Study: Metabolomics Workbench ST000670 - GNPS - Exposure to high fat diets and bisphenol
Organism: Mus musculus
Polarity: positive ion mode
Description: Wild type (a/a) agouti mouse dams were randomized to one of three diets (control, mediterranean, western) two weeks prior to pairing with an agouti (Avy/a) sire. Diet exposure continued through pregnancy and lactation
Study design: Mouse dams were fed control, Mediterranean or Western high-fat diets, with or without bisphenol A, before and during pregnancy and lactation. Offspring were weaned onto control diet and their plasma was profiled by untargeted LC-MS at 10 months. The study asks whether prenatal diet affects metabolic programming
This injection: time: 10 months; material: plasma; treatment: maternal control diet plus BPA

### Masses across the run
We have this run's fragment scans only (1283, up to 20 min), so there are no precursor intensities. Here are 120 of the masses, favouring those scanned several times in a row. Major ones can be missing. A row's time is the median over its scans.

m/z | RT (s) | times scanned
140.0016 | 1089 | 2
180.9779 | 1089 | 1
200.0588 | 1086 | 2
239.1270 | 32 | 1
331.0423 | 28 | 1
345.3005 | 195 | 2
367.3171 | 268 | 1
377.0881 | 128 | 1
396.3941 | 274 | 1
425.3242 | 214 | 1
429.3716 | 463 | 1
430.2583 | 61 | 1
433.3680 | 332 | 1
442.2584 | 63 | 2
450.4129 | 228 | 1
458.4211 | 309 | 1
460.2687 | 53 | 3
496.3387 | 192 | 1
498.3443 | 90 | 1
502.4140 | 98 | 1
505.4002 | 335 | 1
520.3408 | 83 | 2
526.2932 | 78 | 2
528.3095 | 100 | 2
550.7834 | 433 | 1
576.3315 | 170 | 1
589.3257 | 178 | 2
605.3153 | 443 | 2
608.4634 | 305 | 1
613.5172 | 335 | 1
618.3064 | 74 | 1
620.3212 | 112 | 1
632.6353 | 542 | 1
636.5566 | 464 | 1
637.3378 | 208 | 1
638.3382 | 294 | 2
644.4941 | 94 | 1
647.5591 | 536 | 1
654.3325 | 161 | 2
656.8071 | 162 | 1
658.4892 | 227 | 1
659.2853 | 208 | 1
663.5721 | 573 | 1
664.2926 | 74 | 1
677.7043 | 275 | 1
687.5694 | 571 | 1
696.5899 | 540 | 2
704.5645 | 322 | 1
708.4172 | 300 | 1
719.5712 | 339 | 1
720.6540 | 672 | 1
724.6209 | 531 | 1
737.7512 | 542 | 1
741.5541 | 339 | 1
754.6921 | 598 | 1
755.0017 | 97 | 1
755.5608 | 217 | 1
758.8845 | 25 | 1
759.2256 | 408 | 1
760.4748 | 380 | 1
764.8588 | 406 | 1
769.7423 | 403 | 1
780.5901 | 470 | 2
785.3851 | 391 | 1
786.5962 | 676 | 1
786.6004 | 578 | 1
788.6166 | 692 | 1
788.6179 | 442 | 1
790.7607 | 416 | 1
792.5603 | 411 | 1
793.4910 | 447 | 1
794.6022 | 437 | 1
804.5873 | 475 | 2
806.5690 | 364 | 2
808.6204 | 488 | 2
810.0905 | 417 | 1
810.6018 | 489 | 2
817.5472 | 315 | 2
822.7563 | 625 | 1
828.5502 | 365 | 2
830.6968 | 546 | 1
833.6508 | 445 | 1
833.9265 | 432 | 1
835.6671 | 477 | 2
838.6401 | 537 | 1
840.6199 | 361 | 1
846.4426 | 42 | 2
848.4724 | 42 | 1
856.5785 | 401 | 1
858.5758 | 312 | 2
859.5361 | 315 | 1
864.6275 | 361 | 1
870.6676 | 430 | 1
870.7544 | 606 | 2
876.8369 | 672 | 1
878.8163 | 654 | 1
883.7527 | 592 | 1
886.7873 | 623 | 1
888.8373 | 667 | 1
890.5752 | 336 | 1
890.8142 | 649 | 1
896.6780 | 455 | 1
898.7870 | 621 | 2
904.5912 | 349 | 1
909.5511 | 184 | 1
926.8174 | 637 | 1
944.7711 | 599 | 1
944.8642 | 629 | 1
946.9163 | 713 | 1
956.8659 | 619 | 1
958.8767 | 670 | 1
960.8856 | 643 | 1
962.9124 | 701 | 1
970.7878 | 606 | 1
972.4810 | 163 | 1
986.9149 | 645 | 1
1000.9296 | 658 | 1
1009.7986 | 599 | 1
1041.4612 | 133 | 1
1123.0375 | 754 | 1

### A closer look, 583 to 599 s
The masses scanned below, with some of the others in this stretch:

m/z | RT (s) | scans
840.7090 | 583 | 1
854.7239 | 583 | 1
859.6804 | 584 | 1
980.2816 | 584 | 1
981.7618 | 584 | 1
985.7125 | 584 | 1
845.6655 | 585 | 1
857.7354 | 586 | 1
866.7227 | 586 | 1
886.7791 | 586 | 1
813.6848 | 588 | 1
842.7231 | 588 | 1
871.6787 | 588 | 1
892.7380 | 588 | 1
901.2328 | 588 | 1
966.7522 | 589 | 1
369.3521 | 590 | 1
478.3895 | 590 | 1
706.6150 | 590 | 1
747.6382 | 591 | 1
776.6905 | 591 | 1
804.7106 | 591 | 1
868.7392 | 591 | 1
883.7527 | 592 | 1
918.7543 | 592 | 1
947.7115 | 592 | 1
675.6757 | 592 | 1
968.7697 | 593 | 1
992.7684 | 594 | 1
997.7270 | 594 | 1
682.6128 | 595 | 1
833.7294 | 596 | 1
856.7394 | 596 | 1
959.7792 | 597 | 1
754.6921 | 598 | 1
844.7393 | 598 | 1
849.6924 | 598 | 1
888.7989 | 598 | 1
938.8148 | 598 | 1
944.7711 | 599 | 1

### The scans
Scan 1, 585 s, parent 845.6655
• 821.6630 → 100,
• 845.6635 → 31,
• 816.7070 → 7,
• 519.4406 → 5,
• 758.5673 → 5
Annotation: Best ion formula, uncertain: C53H90NaO6+. Another ion of the same compound would help confirm this.

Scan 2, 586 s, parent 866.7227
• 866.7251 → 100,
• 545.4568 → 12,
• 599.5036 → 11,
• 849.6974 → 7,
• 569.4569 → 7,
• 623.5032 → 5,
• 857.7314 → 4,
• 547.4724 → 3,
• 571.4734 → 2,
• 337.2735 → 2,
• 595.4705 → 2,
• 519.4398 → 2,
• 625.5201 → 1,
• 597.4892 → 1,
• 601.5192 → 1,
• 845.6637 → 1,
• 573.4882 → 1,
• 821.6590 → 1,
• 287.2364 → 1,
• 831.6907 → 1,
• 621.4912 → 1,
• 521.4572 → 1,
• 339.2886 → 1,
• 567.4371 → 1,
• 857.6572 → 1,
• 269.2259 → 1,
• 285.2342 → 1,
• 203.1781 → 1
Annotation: Lipid: TG 52:7 (C55H92O6, [M+NH4]+).
Assigned peaks:
  866.7251 = C55H96NO6+ precursor
  849.6974 = C55H93O6+ (NH3 lost)
  831.6907 = C55H91O5+ (H2O + NH3 lost)
  625.5201 = C41H69O4+
  623.5032 = C41H67O4+
  621.4912 = C41H65O4+
  601.5192 = C39H69O4+
  599.5036 = C39H67O4+
  597.4892 = C39H65O4+
  595.4705 = C39H63O4+
  573.4882 = C37H65O4+
  571.4734 = C37H63O4+
  569.4569 = C37H61O4+
  547.4724 = C35H63O4+
  545.4568 = C35H61O4+
  521.4572 = C33H61O4+
  519.4398 = C33H59O4+
  339.2886 = C21H39O3+
  337.2735 = C21H37O3+
  287.2364 = C20H31O+
  269.2259 = C20H29+

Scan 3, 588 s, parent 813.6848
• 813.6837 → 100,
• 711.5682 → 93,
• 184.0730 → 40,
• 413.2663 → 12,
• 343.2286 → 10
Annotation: Probably SM 42:2;O2, C47H93N2O6P, as [M+H]+.
Assigned peaks:
  813.6837 = C47H94N2O6P+ precursor
  711.5682 = C42H80O6P+
  184.0730 = C5H15NO4P+

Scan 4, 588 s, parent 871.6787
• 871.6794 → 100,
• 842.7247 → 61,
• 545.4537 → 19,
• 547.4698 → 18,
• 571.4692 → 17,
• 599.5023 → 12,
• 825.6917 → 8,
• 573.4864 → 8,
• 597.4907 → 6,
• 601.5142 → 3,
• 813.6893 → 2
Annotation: Elutes with scan 2, and together they fit one molecule, C55H92O6, as [M+NH4]+ there and [M+Na]+ here. The ion is then C55H92NaO6+.
Assigned peaks:
  871.6794 = C55H92NaO6+ precursor
  601.5142 = C37H70NaO4+
  597.4907 = C39H65O4+
  571.4692 = C35H64NaO4+
  545.4537 = C33H62NaO4+

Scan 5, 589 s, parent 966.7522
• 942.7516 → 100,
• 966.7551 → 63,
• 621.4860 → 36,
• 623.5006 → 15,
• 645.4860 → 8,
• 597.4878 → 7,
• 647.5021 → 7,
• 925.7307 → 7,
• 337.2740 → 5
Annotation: Ion formula C63H100NO6+; adduct and structure open.

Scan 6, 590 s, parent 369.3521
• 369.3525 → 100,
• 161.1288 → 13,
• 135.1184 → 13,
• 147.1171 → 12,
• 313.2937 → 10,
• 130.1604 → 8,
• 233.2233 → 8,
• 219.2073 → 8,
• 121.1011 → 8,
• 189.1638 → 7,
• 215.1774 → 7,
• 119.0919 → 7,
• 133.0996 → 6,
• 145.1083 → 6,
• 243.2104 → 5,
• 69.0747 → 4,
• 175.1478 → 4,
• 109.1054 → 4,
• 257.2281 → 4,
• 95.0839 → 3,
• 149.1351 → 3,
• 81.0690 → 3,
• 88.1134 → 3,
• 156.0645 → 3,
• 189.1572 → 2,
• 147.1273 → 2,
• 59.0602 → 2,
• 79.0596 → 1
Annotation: Ion formula C27H45+; adduct and structure open. May be an in-source fragment.

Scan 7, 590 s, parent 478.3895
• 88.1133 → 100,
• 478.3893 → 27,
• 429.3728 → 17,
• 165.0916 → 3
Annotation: Best ion formula, uncertain: C29H52NO4+. This scan alone may not settle the call.

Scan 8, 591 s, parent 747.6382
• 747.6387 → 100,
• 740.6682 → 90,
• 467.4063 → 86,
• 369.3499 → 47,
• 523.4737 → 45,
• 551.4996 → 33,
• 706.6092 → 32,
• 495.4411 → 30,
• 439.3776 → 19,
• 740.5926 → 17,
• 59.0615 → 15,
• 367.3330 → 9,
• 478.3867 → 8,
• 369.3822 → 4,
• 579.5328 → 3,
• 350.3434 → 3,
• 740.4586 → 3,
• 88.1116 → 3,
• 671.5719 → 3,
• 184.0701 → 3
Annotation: Best ion formula, uncertain: C49H83N2O3+. Another ion of the same compound would help confirm this.

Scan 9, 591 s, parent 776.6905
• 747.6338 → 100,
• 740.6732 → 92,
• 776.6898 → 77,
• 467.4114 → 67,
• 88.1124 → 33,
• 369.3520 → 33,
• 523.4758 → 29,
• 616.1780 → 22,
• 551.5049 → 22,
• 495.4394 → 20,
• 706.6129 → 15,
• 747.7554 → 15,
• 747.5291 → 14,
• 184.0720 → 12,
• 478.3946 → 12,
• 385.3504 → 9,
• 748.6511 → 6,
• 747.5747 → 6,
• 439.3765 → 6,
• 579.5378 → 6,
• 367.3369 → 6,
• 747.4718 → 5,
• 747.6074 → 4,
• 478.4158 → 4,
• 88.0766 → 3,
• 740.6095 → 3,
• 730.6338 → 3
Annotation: Neutral losses: 2 H2O to 740.6732. Low-mass fragments fit 88.1124 C5H14N+.

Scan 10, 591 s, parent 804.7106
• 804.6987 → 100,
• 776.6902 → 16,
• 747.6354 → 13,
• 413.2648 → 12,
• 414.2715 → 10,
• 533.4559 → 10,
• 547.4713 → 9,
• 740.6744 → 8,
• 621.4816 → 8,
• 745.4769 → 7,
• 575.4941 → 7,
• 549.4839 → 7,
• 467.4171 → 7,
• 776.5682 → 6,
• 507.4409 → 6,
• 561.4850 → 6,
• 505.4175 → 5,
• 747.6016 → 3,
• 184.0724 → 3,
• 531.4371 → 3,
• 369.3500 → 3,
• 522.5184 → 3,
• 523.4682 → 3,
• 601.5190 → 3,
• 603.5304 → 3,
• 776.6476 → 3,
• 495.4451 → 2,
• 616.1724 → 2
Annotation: Ion formula C50H94NO6+; adduct and structure open.

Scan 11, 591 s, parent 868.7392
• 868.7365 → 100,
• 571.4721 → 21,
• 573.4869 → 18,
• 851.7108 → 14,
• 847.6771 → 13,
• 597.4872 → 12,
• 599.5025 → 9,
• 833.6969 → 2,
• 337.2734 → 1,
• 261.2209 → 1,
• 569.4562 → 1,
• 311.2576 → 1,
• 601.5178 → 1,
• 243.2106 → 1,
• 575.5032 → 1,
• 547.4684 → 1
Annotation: Lipid: TG 52:6 (C55H94O6, [M+NH4]+).
Assigned peaks:
  868.7365 = C55H98NO6+ precursor
  851.7108 = C55H95O6+ (NH3 lost)
  599.5025 = C39H67O4+
  597.4872 = C39H65O4+
  573.4869 = C37H65O4+
  571.4721 = C37H63O4+
  569.4562 = C37H61O4+
  337.2734 = C21H37O3+
  261.2209 = C18H29O+

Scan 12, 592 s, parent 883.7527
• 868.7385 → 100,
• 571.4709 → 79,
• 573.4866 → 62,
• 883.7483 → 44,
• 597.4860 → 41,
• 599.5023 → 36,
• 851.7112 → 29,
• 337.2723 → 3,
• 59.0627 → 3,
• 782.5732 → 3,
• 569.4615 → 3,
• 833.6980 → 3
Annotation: Best ion formula, uncertain: C55H99N2O6+. Another ion of the same compound would help confirm this.

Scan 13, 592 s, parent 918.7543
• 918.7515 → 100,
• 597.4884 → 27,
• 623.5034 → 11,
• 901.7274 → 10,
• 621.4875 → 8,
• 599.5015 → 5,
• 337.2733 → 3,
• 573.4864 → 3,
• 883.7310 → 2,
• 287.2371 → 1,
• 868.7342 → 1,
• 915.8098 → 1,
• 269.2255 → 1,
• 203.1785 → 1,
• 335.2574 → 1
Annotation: triacylglycerol; TG 56:9; C59H96O6; [M+NH4]+. Only the total of carbons and double bonds is known.
Assigned peaks:
  918.7515 = C59H100NO6+ precursor
  901.7274 = C59H97O6+ (NH3 lost)
  623.5034 = C41H67O4+
  621.4875 = C41H65O4+
  599.5015 = C39H67O4+
  597.4884 = C39H65O4+
  573.4864 = C37H65O4+
  337.2733 = C21H37O3+
  287.2371 = C20H31O+
  269.2255 = C20H29+

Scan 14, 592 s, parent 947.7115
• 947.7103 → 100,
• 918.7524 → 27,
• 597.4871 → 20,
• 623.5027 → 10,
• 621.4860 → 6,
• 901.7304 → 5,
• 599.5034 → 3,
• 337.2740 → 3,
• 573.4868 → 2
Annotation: Ion formula C61H96NaO6+; adduct and structure open. Another ion of the same compound would help confirm this.
Assigned peaks:
  947.7103 = C61H96NaO6+ precursor
  337.2740 = C21H37O3+

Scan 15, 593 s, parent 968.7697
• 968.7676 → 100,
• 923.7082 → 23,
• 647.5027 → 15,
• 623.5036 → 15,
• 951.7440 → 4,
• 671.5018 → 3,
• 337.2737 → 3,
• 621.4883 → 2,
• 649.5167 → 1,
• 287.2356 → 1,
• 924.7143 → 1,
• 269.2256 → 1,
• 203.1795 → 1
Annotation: triacylglycerol; TG 60:12; C63H98O6; [M+NH4]+.
Assigned peaks:
  968.7676 = C63H102NO6+ precursor
  951.7440 = C63H99O6+ (NH3 lost)
  671.5018 = C45H67O4+
  649.5167 = C43H69O4+
  647.5027 = C43H67O4+
  623.5036 = C41H67O4+
  621.4883 = C41H65O4+
  337.2737 = C21H37O3+

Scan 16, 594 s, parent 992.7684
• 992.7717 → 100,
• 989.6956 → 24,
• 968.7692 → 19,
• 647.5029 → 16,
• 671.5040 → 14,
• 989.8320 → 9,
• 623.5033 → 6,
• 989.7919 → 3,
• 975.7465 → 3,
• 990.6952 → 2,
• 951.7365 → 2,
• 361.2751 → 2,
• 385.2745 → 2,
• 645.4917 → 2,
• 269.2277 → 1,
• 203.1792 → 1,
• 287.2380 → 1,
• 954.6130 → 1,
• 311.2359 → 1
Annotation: Ion formula C65H102NO6+; adduct and structure open.

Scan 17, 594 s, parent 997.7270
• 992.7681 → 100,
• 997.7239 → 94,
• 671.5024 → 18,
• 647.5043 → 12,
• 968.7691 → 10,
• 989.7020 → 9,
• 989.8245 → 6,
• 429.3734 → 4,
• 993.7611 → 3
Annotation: Best ion formula, uncertain: C65H98NaO6+. Another ion of the same compound would help confirm this.

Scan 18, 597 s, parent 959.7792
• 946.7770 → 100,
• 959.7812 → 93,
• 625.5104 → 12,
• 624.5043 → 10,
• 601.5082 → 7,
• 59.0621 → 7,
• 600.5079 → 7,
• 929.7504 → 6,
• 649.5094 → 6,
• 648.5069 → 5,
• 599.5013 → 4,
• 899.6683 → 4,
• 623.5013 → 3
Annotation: Best ion formula, uncertain: C61H103N2O6+. Another ion of the same compound would help confirm this.
Assigned peaks:
  959.7812 = C61H103N2O6+ precursor
  946.7770 = C60H102N2O6+•
  625.5104 = C43H65N2O+
  624.5043 = C43H64N2O+•
  601.5082 = C41H65N2O+

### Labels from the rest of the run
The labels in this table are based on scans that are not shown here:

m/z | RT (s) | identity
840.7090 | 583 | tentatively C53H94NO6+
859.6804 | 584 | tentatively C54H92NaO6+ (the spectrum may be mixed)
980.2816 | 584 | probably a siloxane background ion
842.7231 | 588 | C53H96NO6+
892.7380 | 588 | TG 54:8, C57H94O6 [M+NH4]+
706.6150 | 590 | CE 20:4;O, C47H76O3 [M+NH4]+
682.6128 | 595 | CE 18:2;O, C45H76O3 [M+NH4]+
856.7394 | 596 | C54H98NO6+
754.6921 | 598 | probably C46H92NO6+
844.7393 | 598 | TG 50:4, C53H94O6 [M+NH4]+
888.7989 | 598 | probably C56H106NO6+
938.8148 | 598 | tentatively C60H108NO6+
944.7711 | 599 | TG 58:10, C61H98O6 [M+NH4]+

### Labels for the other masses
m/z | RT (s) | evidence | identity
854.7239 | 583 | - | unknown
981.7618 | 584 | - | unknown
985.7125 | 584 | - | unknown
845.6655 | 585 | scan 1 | tentatively C53H90NaO6+
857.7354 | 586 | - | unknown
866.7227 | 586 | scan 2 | TG 52:7, C55H92O6 [M+NH4]+
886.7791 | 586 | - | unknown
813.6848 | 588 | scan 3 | likely SM 42:2;O2, C47H93N2O6P [M+H]+
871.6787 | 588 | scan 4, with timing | probably [M+Na]+ of the molecule that gives 866.7227 (TG 52:7)
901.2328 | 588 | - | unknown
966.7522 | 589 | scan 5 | probably C63H100NO6+
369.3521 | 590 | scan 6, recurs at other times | probably C27H45+ (perhaps background, or a peak's tail)
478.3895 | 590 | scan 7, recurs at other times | tentatively C29H52NO4+ (perhaps background, or a peak's tail)
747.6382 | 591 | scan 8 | tentatively C49H83N2O3+
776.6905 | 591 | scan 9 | unknown
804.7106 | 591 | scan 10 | probably C50H94NO6+
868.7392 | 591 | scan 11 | TG 52:6, C55H94O6 [M+NH4]+
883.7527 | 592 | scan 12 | tentatively C55H99N2O6+
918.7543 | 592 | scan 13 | TG 56:9, C59H96O6 [M+NH4]+
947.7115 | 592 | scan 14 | probably C61H96NaO6+
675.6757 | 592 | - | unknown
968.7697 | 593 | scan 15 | TG 60:12, C63H98O6 [M+NH4]+
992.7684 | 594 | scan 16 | probably C65H102NO6+
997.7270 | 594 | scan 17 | tentatively C65H98NaO6+
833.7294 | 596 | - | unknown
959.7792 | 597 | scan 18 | tentatively C61H103N2O6+
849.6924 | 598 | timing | probably [M+Na]+ of the molecule that gives 844.7393 (TG 50:4)

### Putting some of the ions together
- At 586 s, 2 masses probably come from one molecule, TG 52:7 (C55H92O6): 866.7227 [M+NH4]+ and 871.6787 [M+Na]+.
- At 598 s, 2 masses probably come from one molecule, TG 50:4 (C53H94O6): 844.7393 [M+NH4]+ and 849.6924 [M+Na]+.